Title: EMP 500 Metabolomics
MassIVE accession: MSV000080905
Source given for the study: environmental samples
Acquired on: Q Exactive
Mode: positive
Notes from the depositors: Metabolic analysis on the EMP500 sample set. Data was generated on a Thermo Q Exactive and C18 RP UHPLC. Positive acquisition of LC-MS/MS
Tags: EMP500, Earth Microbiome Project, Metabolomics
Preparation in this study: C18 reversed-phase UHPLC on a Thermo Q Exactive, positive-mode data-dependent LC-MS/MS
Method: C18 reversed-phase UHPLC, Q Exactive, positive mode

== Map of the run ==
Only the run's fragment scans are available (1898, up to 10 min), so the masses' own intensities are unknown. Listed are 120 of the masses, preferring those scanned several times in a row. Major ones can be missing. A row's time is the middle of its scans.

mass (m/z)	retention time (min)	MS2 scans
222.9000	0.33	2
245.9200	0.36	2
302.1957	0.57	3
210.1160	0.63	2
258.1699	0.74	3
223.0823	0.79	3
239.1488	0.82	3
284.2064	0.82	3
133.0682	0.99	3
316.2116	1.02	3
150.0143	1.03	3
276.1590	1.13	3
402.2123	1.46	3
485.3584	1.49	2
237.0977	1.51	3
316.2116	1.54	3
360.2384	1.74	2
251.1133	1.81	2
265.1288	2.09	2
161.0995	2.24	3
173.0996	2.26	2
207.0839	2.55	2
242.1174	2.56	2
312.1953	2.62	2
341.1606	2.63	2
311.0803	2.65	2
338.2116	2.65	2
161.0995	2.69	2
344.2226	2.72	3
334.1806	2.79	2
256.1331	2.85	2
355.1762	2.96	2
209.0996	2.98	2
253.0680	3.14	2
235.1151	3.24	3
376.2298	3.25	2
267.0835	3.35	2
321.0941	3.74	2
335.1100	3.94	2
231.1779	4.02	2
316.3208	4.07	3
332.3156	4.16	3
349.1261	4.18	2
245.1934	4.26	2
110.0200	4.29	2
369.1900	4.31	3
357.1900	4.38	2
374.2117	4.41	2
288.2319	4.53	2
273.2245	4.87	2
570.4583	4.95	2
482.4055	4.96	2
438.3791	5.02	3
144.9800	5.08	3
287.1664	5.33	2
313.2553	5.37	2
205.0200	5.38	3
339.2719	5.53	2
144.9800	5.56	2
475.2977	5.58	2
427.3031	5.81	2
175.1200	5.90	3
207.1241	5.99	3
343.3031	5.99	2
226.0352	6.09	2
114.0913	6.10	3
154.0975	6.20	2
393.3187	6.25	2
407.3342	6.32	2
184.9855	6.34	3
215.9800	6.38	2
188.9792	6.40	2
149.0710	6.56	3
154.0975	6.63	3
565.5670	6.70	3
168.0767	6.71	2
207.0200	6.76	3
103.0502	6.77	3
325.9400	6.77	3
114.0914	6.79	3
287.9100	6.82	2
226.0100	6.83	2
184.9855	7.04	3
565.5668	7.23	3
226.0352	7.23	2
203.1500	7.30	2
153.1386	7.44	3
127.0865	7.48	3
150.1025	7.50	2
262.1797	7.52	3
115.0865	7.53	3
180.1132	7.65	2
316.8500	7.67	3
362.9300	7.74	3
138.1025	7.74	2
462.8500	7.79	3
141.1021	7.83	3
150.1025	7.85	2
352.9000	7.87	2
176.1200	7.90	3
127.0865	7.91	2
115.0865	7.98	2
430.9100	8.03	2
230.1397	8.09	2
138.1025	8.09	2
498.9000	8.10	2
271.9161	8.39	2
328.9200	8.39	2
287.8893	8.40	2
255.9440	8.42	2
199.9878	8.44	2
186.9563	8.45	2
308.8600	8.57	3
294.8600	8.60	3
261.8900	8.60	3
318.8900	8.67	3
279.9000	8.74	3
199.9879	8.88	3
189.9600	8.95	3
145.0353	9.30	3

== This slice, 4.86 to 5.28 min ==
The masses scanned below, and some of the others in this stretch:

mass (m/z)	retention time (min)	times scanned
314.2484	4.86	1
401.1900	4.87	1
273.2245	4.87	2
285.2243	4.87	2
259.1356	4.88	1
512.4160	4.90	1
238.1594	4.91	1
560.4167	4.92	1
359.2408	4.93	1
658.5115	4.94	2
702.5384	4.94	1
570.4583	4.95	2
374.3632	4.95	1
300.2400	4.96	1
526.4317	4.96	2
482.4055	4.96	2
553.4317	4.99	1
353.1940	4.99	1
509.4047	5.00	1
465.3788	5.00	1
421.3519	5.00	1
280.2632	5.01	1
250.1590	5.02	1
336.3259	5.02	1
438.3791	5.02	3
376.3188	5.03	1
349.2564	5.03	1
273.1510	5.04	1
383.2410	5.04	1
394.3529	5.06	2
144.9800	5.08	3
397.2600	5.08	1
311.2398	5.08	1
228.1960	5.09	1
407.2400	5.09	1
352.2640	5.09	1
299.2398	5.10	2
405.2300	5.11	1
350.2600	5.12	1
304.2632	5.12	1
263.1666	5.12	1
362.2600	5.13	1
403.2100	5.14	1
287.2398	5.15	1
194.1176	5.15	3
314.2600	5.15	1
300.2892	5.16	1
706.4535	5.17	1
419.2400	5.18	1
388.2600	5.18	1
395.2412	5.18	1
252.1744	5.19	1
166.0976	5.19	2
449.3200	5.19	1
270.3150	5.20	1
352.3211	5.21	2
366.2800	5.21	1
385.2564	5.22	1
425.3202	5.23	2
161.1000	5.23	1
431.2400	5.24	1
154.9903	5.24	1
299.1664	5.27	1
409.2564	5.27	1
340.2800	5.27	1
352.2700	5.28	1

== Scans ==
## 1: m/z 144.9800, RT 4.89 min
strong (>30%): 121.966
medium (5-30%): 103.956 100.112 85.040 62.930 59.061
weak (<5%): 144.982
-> No confident formula. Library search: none.

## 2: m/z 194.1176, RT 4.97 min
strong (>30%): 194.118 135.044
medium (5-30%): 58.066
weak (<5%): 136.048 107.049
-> C11H16NO2+; most likely C11H16NO2 as [M]+. No structure assigned.
Chance of each structure for C11H16NO2 [M]+:
  (4-carboxyphenyl)methyl-trimethylazanium, C[N+](C)(C)Cc1ccc(C(=O)O)cc1: 57%
  (3-carboxyphenyl)methyl-trimethylazanium, C[N+](C)(C)Cc1cccc(C(=O)O)c1: 6%
  other: 37%
Annotated peaks:
  58.066 C3H8N+ (loss of C8H8O2)
  107.049 C7H7O+ (loss of C4H9NO)
  135.044 C8H7O2+ (loss of C3H9N)
  194.118 C11H16NO2+ precursor

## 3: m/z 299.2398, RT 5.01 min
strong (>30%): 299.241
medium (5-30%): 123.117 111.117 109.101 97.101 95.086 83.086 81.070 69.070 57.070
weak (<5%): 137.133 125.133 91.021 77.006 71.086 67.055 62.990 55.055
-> C18H35OS+; most likely C18H34OS as [M+H]+. No structure assigned.
Annotated peaks:
  55.055 C4H7+
  57.070 C4H9+
  62.990 CH3OS+
  67.055 C5H7+
  69.070 C5H9+
  71.086 C5H11+
  77.006 C2H5OS+
  81.070 C6H9+
  83.086 C6H11+
  91.021 C3H7OS+
  95.086 C7H11+
  97.101 C7H13+
  109.101 C8H13+ (loss of C10H22OS)
  111.117 C8H15+ (loss of C10H20OS)
  123.117 C9H15+ (loss of C9H20OS)
  125.133 C9H17+ (loss of C9H18OS)
  137.133 C10H17+ (loss of C8H18OS)
  299.241 C18H35OS+ precursor

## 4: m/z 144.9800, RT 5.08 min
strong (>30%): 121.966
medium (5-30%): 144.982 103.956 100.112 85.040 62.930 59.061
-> Likely inorganic or metal-containing ion. This scan alone may not settle the call.

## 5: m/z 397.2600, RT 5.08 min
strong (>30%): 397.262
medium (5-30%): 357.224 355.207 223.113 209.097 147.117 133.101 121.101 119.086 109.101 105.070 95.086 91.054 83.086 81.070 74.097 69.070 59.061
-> By mass alone: 147.117 C11H15+, 133.101 C10H13+, 121.101 C9H13+, 119.086 C9H11+, 109.101 C8H13+, 105.070 C8H9+, 95.086 C7H11+, 91.054 C7H7+, 83.086 C6H11+, 81.070 C6H9+, 74.097 C4H12N+, 69.070 C5H9+, 59.061 C2H7N2+. Possible markers: 91.054 (benzyl or tropylium). No confident formula. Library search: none.

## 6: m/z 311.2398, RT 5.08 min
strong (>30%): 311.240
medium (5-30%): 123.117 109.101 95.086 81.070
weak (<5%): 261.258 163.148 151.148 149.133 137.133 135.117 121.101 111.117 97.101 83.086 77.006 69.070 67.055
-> By mass alone: 163.148 C12H19+, 151.148 C11H19+, 149.133 C11H17+, 137.133 C10H17+, 135.117 C10H15+, 123.117 C9H15+, 121.101 C9H13+, 111.117 C8H15+, 109.101 C8H13+, 97.101 C7H13+, 95.086 C7H11+, 83.086 C6H11+, 81.070 C6H9+, 69.070 C5H9+, 67.055 C5H7+. Formula candidates: C19H35OS+, score 0.17. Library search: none.

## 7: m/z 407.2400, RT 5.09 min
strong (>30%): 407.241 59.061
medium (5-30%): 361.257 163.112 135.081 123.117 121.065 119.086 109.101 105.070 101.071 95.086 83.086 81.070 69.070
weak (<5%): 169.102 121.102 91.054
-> Ion formula probably C21H36NaO6+. This ion alone may not settle the call.
Annotated peaks:
  69.070 C5H9+
  81.070 C6H9+
  83.086 C6H11+
  91.054 C7H7+
  95.086 C7H11+
  105.070 C8H9+
  109.101 C8H13+
  119.086 C9H11+
  121.065 C8H9O+
  121.102 C9H13+
  123.117 C9H15+
  135.081 C9H11O+
  163.112 C11H15O+
  169.102 C13H13+
  407.241 C21H36NaO6+ precursor

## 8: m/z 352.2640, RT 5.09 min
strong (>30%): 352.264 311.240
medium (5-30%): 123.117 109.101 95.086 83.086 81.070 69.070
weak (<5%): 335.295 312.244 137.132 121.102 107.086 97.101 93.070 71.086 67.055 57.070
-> By mass alone: 137.132 C10H17+, 123.117 C9H15+, 121.102 C9H13+, 109.101 C8H13+, 107.086 C8H11+, 97.101 C7H13+, 95.086 C7H11+, 93.070 C7H9+, 83.086 C6H11+, 81.070 C6H9+, 71.086 C5H11+, 69.070 C5H9+, 67.055 C5H7+, 57.070 C4H9+. No confident formula. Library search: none.

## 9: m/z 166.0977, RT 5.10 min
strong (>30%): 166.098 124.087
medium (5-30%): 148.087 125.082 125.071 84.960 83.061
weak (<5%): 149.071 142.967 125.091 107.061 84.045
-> C8H12N3O+; most likely C8H11N3O as [M+H]+. No structure assigned.
Chance of each structure for C8H11N3O [M+H]+:
  N-(2,5-dimethylpyrimidin-4-yl)acetamide, CC(=O)Nc1nc(C)ncc1C (in silico): 9%
  CC(=O)Nc1cnc(C)nc1C (in silico): 4%
  CC(=O)Nc1nc(C)cnc1C (in silico): 4%
  other: 83%
Annotated peaks:
  83.061 C4H7N2+ (loss of C4H5NO)
  84.045 C4H6NO+ (loss of C4H6N2)
  107.061 C6H7N2+ (loss of C2H5NO)
  124.087 C6H10N3+ (loss of C2H2O)
  125.071 C6H9N2O+ (loss of C2H3N)
  148.087 C8H10N3+ (loss of H2O)
  149.071 C8H9N2O+ (loss of NH3)
  166.098 C8H12N3O+ precursor

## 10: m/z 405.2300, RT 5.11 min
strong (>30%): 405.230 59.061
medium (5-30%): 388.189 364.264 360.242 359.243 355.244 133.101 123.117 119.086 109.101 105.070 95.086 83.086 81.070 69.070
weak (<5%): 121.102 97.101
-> By mass alone: 133.101 C10H13+, 123.117 C9H15+, 121.102 C9H13+, 119.086 C9H11+, 109.101 C8H13+, 105.070 C8H9+, 97.101 C7H13+, 95.086 C7H11+, 83.086 C6H11+, 81.070 C6H9+, 69.070 C5H9+, 59.061 C2H7N2+. No confident formula. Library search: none.

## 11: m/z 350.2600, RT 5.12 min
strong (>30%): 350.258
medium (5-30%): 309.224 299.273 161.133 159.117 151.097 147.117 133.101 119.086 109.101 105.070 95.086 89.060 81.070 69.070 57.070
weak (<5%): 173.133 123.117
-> By mass alone: 173.133 C13H17+, 161.133 C12H17+, 159.117 C12H15+, 147.117 C11H15+, 133.101 C10H13+, 123.117 C9H15+, 119.086 C9H11+, 109.101 C8H13+, 105.070 C8H9+, 95.086 C7H11+, 89.060 C4H9O2+, 81.070 C6H9+, 69.070 C5H9+, 57.070 C4H9+. Possible markers: 89.060 (polyethylene glycol unit). No confident formula. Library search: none.

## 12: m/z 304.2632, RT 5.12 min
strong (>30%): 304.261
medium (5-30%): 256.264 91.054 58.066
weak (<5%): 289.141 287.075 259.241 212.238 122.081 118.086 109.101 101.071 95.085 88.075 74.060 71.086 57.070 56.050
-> Formula candidates: C20H34NO+, score 0.54. Top candidate: [M+H]+ of C20H33NO. Under C20H34NO+: fragments: 212.238 C14H30N+, 109.101 C8H13+, 95.085 C7H11+, 91.054 C7H7+, 88.075 C4H10NO+, 74.060 C3H8NO+, 71.086 C5H11+, 58.066 C3H8N+, 57.070 C4H9+, 56.050 C3H6N+. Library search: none.

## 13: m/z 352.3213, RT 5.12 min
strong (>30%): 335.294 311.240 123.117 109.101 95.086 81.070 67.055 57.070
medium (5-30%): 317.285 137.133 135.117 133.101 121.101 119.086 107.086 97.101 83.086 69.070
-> C22H42NO2+; most likely C22H38O2 as [M+NH4]+. No structure assigned. Class: Fatty Acyls.
Annotated peaks:
  57.070 C4H9+
  67.055 C5H7+
  69.070 C5H9+
  81.070 C6H9+
  83.086 C6H11+
  95.086 C7H11+
  97.101 C7H13+
  107.086 C8H11+
  109.101 C8H13+
  119.086 C9H11+
  121.101 C9H13+
  123.117 C9H15+
  133.101 C10H13+
  135.117 C10H15+
  137.133 C10H17+
  317.285 C22H37O+ (loss of H2O + NH3)
  335.294 C22H39O2+ (loss of NH3)

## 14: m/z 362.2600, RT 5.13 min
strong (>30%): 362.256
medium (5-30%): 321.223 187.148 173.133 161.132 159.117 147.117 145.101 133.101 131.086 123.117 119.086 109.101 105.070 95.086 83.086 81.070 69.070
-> By mass alone: 173.133 C13H17+, 161.132 C12H17+, 159.117 C12H15+, 147.117 C11H15+, 145.101 C11H13+, 133.101 C10H13+, 131.086 C10H11+, 123.117 C9H15+, 119.086 C9H11+, 109.101 C8H13+, 105.070 C8H9+, 95.086 C7H11+, 83.086 C6H11+, 81.070 C6H9+, 69.070 C5H9+. Formula candidates: C23H37ClN+, score 0.15. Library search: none.

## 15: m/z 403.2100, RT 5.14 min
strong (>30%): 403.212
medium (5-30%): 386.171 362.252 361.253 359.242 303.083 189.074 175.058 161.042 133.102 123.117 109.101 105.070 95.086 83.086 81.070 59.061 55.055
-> Ion formula probably C21H32NaO6+. This ion alone may not settle the call.
Annotated peaks:
  55.055 C4H7+
  81.070 C6H9+
  83.086 C6H11+
  95.086 C7H11+
  105.070 C8H9+
  109.101 C8H13+
  123.117 C9H15+
  133.102 C10H13+
  161.042 C4H10NaO5+
  175.058 C5H12NaO5+
  189.074 C6H14NaO5+
  403.212 C21H32NaO6+ precursor

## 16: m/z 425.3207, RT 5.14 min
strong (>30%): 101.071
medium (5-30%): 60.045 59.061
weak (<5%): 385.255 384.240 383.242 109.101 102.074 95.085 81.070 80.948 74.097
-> By mass alone: 101.071 C4H9N2O+, 60.045 C2H6NO+, 59.061 C2H7N2+. No confident formula. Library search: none.

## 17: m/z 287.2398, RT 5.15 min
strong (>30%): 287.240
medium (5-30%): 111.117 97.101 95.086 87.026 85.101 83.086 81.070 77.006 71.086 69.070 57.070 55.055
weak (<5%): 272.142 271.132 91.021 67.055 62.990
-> By mass alone: 111.117 C8H15+, 97.101 C7H13+, 85.101 C6H13+, 83.086 C6H11+, 81.070 C6H9+, 71.086 C5H11+, 69.070 C5H9+, 67.055 C5H7+, 57.070 C4H9+, 55.055 C4H7+. Formula candidates: C17H35OS+, score 0.25. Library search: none.

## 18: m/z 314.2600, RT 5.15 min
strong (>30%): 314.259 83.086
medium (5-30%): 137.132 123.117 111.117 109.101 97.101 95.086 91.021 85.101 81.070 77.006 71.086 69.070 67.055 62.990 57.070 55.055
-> By mass alone: 137.132 C10H17+, 123.117 C9H15+, 111.117 C8H15+, 109.101 C8H13+, 97.101 C7H13+, 95.086 C7H11+, 85.101 C6H13+, 83.086 C6H11+, 81.070 C6H9+, 71.086 C5H11+, 69.070 C5H9+, 67.055 C5H7+, 57.070 C4H9+, 55.055 C4H7+. Formula candidates: C20H32N3+, score 0.12. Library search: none.

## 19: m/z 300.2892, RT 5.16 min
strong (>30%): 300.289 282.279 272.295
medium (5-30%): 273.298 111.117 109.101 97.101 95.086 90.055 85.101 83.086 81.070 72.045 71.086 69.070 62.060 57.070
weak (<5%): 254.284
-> C18H38NO2+; most likely C18H37NO2 as [M+H]+. No structure assigned.
Annotated peaks:
  57.070 C4H9+
  62.060 C2H8NO+
  69.070 C5H9+
  71.086 C5H11+
  72.045 C3H6NO+
  81.070 C6H9+
  83.086 C6H11+
  85.101 C6H13+
  90.055 C3H8NO2+
  95.086 C7H11+
  97.101 C7H13+
  109.101 C8H13+
  111.117 C8H15+ (loss of C10H23NO2)
  254.284 C17H36N+ (loss of CH2O2)
  272.295 C17H38NO+ (loss of CO)
  282.279 C18H36NO+ (loss of H2O)
  300.289 C18H38NO2+ precursor

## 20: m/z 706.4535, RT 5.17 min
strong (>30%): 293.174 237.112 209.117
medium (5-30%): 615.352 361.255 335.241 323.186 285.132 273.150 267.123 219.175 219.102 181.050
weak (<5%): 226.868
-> Ion formula probably C39H64NO10+.
Annotated peaks:
  181.050 C9H9O4+
  209.117 C12H17O3+
  219.102 C13H15O3+
  219.175 C15H23O+
  237.112 C13H17O4+
  267.123 C14H19O5+
  293.174 C17H25O4+
  323.186 C18H27O5+

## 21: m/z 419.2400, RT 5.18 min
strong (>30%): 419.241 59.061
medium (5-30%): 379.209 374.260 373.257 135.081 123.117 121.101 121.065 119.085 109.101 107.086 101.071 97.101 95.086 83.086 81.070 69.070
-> Ion formula probably C22H36NaO6+. This ion alone may not settle the call.
Annotated peaks:
  69.070 C5H9+
  81.070 C6H9+
  83.086 C6H11+
  95.086 C7H11+
  97.101 C7H13+
  107.086 C8H11+
  109.101 C8H13+
  119.085 C9H11+
  121.065 C8H9O+
  121.101 C9H13+
  123.117 C9H15+
  135.081 C9H11O+
  379.209 C19H32NaO6+ (loss of C3H4)
  419.241 C22H36NaO6+ precursor

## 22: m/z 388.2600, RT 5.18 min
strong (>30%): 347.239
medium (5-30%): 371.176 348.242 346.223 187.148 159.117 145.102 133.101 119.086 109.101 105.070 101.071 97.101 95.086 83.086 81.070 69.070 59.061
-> By mass alone: 159.117 C12H15+, 145.102 C11H13+, 133.101 C10H13+, 119.086 C9H11+, 109.101 C8H13+, 105.070 C8H9+, 101.071 C4H9N2O+, 97.101 C7H13+, 95.086 C7H11+, 83.086 C6H11+, 81.070 C6H9+, 69.070 C5H9+, 59.061 C2H7N2+. No confident formula. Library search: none.

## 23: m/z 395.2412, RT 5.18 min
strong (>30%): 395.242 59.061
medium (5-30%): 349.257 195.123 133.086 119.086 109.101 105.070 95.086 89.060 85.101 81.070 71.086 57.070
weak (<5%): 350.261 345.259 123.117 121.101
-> C20H36NaO6+; most likely C20H36O6 as [M+Na]+. No structure assigned. This scan alone may not settle the call.
Annotated peaks:
  57.070 C4H9+
  71.086 C5H11+
  81.070 C6H9+
  85.101 C6H13+
  89.060 C4H9O2+
  95.086 C7H11+
  105.070 C8H9+
  109.101 C8H13+
  119.086 C9H11+
  121.101 C9H13+
  123.117 C9H15+
  133.086 C6H13O3+
  195.123 C8H19O5+
  395.242 C20H36NaO6+ precursor

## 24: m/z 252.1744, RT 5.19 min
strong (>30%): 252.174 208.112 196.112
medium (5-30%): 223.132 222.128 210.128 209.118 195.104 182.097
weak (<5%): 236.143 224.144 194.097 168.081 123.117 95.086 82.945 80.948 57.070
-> C18H22N+; most likely C18H21N as [M+H]+. No structure assigned.
Annotated peaks:
  57.070 C4H9+ (loss of C14H13N)
  95.086 C7H11+ (loss of C11H11N)
  123.117 C9H15+ (loss of C9H7N)
  168.081 C12H10N+ (loss of C6H12)
  182.097 C13H12N+ (loss of C5H10)
  194.097 C14H12N+ (loss of C4H10)
  195.104 C14H13N+•
  196.112 C14H14N+ (loss of C4H8)
  208.112 C15H14N+ (loss of C3H8)
  210.128 C15H16N+ (loss of C3H6)
  222.128 C16H16N+ (loss of C2H6)
  224.144 C16H18N+ (loss of C2H4)
  236.143 C17H18N+ (loss of CH4)
  252.174 C18H22N+ precursor

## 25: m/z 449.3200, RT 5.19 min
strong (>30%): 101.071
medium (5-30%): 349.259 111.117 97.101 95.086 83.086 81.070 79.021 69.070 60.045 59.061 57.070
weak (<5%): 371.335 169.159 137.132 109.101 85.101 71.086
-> Formula candidates: C26H45N2O2S+, score 0.50. Top candidate: [M+H]+ of C26H44N2O2S. Under C26H45N2O2S+: fragments: 111.117 C8H15+, 109.101 C8H13+, 101.071 C4H9N2O+, 97.101 C7H13+, 95.086 C7H11+, 85.101 C6H13+, 83.086 C6H11+, 81.070 C6H9+, 79.021 C2H7OS+, 71.086 C5H11+, 69.070 C5H9+, 60.045 C2H6NO+, 59.061 C2H7N2+, 57.070 C4H9+. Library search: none.

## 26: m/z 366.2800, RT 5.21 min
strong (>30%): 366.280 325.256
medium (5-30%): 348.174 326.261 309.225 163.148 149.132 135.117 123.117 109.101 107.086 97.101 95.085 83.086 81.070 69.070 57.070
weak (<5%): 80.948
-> By mass alone: 163.148 C12H19+, 149.132 C11H17+, 135.117 C10H15+, 123.117 C9H15+, 109.101 C8H13+, 107.086 C8H11+, 97.101 C7H13+, 95.085 C7H11+, 83.086 C6H11+, 81.070 C6H9+, 69.070 C5H9+, 57.070 C4H9+. No confident formula. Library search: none.

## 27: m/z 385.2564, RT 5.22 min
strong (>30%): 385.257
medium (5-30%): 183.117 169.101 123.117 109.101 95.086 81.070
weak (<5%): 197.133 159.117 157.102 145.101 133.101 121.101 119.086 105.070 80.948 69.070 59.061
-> By mass alone: 169.101 C13H13+, 159.117 C12H15+, 157.102 C12H13+, 145.101 C11H13+, 133.101 C10H13+, 123.117 C9H15+, 121.101 C9H13+, 119.086 C9H11+, 109.101 C8H13+, 105.070 C8H9+, 95.086 C7H11+, 81.070 C6H9+, 69.070 C5H9+, 59.061 C2H7N2+. Formula candidates: C25H37OS+, score 0.27; C17H33N6O4+, score 0.11. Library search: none.

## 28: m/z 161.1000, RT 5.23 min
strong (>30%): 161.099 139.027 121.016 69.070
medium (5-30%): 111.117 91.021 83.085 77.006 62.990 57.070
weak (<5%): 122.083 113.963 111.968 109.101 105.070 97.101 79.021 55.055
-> Ion formula probably C8H17OS+. This scan alone may not settle the call.
Chance of each structure for C8H16OS [M+H]+:
  1-sulfinyloctane, CCCCCCCC=S=O: 16%
  3-butyl-1-oxido-2,3,4,5-tetrahydrothiophen-1-ium, CCCCC1CC[S+]([O-])C1: 3%
  2,4,6-trimethylthiane 1-oxide, CC1CC(C)S(=O)C(C)C1: 3%
  other: 78%
Annotated peaks:
  55.055 C4H7+ (loss of C4H10OS)
  57.070 C4H9+ (loss of C4H8OS)
  62.990 CH3OS+ (loss of C7H14)
  69.070 C5H9+ (loss of C3H8OS)
  77.006 C2H5OS+ (loss of C6H12)
  79.021 C2H7OS+ (loss of C6H10)
  83.085 C6H11+ (loss of C2H6OS)
  91.021 C3H7OS+ (loss of C5H10)
  97.101 C7H13+ (loss of CH4OS)
  111.117 C8H15+ (loss of H2OS)
  161.099 C8H17OS+ precursor

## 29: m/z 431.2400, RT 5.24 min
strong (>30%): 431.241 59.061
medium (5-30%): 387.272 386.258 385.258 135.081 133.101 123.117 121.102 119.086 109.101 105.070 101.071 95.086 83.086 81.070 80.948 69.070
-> Ion formula probably C23H36NaO6+. This ion alone may not settle the call.

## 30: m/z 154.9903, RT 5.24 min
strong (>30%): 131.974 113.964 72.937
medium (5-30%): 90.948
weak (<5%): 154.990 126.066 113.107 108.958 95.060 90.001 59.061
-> Likely inorganic or metal-containing ion.

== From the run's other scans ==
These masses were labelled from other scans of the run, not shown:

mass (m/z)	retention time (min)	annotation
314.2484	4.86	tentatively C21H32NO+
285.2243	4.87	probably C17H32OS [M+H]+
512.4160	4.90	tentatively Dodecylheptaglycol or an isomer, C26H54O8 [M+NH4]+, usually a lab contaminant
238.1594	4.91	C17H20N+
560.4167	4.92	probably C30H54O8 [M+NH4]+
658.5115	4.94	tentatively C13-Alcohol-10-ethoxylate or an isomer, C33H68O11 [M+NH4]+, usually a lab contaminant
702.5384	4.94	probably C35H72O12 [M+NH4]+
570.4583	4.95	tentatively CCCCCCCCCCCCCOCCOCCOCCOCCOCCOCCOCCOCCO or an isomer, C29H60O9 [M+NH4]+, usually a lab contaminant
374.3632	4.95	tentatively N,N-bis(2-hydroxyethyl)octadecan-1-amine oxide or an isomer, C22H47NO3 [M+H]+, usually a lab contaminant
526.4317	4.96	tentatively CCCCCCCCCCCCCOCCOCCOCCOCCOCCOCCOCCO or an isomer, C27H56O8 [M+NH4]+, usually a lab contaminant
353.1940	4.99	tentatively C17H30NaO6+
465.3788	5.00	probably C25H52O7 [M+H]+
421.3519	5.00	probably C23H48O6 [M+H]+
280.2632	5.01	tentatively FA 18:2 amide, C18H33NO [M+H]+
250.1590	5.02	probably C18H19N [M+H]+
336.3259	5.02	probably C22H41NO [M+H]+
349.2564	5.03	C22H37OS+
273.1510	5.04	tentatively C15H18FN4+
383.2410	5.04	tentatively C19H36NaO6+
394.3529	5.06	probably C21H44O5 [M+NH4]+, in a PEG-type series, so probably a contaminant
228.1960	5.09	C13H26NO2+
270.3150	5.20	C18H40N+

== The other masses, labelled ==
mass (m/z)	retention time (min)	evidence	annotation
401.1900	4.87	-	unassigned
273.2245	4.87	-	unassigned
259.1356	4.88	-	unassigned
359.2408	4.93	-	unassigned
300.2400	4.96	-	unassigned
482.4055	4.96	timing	probably [M+NH4]+ of the molecule that gives 465.3788 (C25H52O7)
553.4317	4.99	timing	probably [M+H]+ of the molecule that gives 570.4583 (tentatively CCCCCCCCCCCCCOCCOCCOCCOCCOCCOCCOCCOCCO or an isomer), usually a lab contaminant
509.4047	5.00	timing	probably [M+H]+ of the molecule that gives 526.4317 (tentatively CCCCCCCCCCCCCOCCOCCOCCOCCOCCOCCOCCO or an isomer), usually a lab contaminant
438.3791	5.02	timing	probably [M+NH4]+ of the molecule that gives 421.3519 (C23H48O6)
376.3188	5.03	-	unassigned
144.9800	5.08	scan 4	probably an inorganic or metal-containing ion
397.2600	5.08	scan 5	unassigned
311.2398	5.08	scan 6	unassigned
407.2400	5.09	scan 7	tentatively C21H36NaO6+
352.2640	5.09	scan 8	unassigned
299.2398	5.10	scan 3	probably C18H34OS [M+H]+
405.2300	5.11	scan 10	unassigned
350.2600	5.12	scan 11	unassigned
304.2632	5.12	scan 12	unassigned
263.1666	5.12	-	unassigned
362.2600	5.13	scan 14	unassigned
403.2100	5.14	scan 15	tentatively C21H32NaO6+
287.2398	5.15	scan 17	unassigned
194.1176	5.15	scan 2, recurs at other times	probably C11H16NO2 [M]+ (perhaps background, or a peak's tail)
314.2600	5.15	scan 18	unassigned
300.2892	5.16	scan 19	probably C18H37NO2 [M+H]+
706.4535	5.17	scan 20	tentatively C39H64NO10+
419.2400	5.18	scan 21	tentatively C22H36NaO6+
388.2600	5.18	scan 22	unassigned
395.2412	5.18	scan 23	probably C20H36O6 [M+Na]+
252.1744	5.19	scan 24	probably C18H21N [M+H]+
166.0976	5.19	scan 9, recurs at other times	probably C8H11N3O [M+H]+ (perhaps background, or a peak's tail)
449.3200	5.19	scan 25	unassigned
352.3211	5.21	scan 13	probably C22H38O2 [M+NH4]+
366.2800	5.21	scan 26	unassigned
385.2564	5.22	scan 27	unassigned
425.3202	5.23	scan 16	unassigned
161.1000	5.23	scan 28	tentatively C8H17OS+
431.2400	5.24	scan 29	tentatively C23H36NaO6+
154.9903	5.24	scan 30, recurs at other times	probably an inorganic or metal-containing ion (perhaps background, or a peak's tail)
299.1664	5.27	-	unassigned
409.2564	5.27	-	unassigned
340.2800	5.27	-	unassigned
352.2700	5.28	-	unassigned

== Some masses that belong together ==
- At 4.95 min, 2 masses probably come from one molecule, tentatively CCCCCCCCCCCCCOCCOCCOCCOCCOCCOCCOCCOCCO or an isomer (C29H60O9), usually a lab contaminant: 570.4583 [M+NH4]+ and 553.4317 [M+H]+.
- At 4.96 min, 2 masses probably come from one molecule, tentatively CCCCCCCCCCCCCOCCOCCOCCOCCOCCOCCOCCO or an isomer (C27H56O8), usually a lab contaminant: 526.4317 [M+NH4]+ and 509.4047 [M+H]+.
- At 5.00 min, 2 masses probably come from one molecule, C25H52O7: 465.3788 [M+H]+ and 482.4055 [M+NH4]+.
- At 5.00 min, 2 masses probably come from one molecule, C23H48O6: 421.3519 [M+H]+ and 438.3791 [M+NH4]+.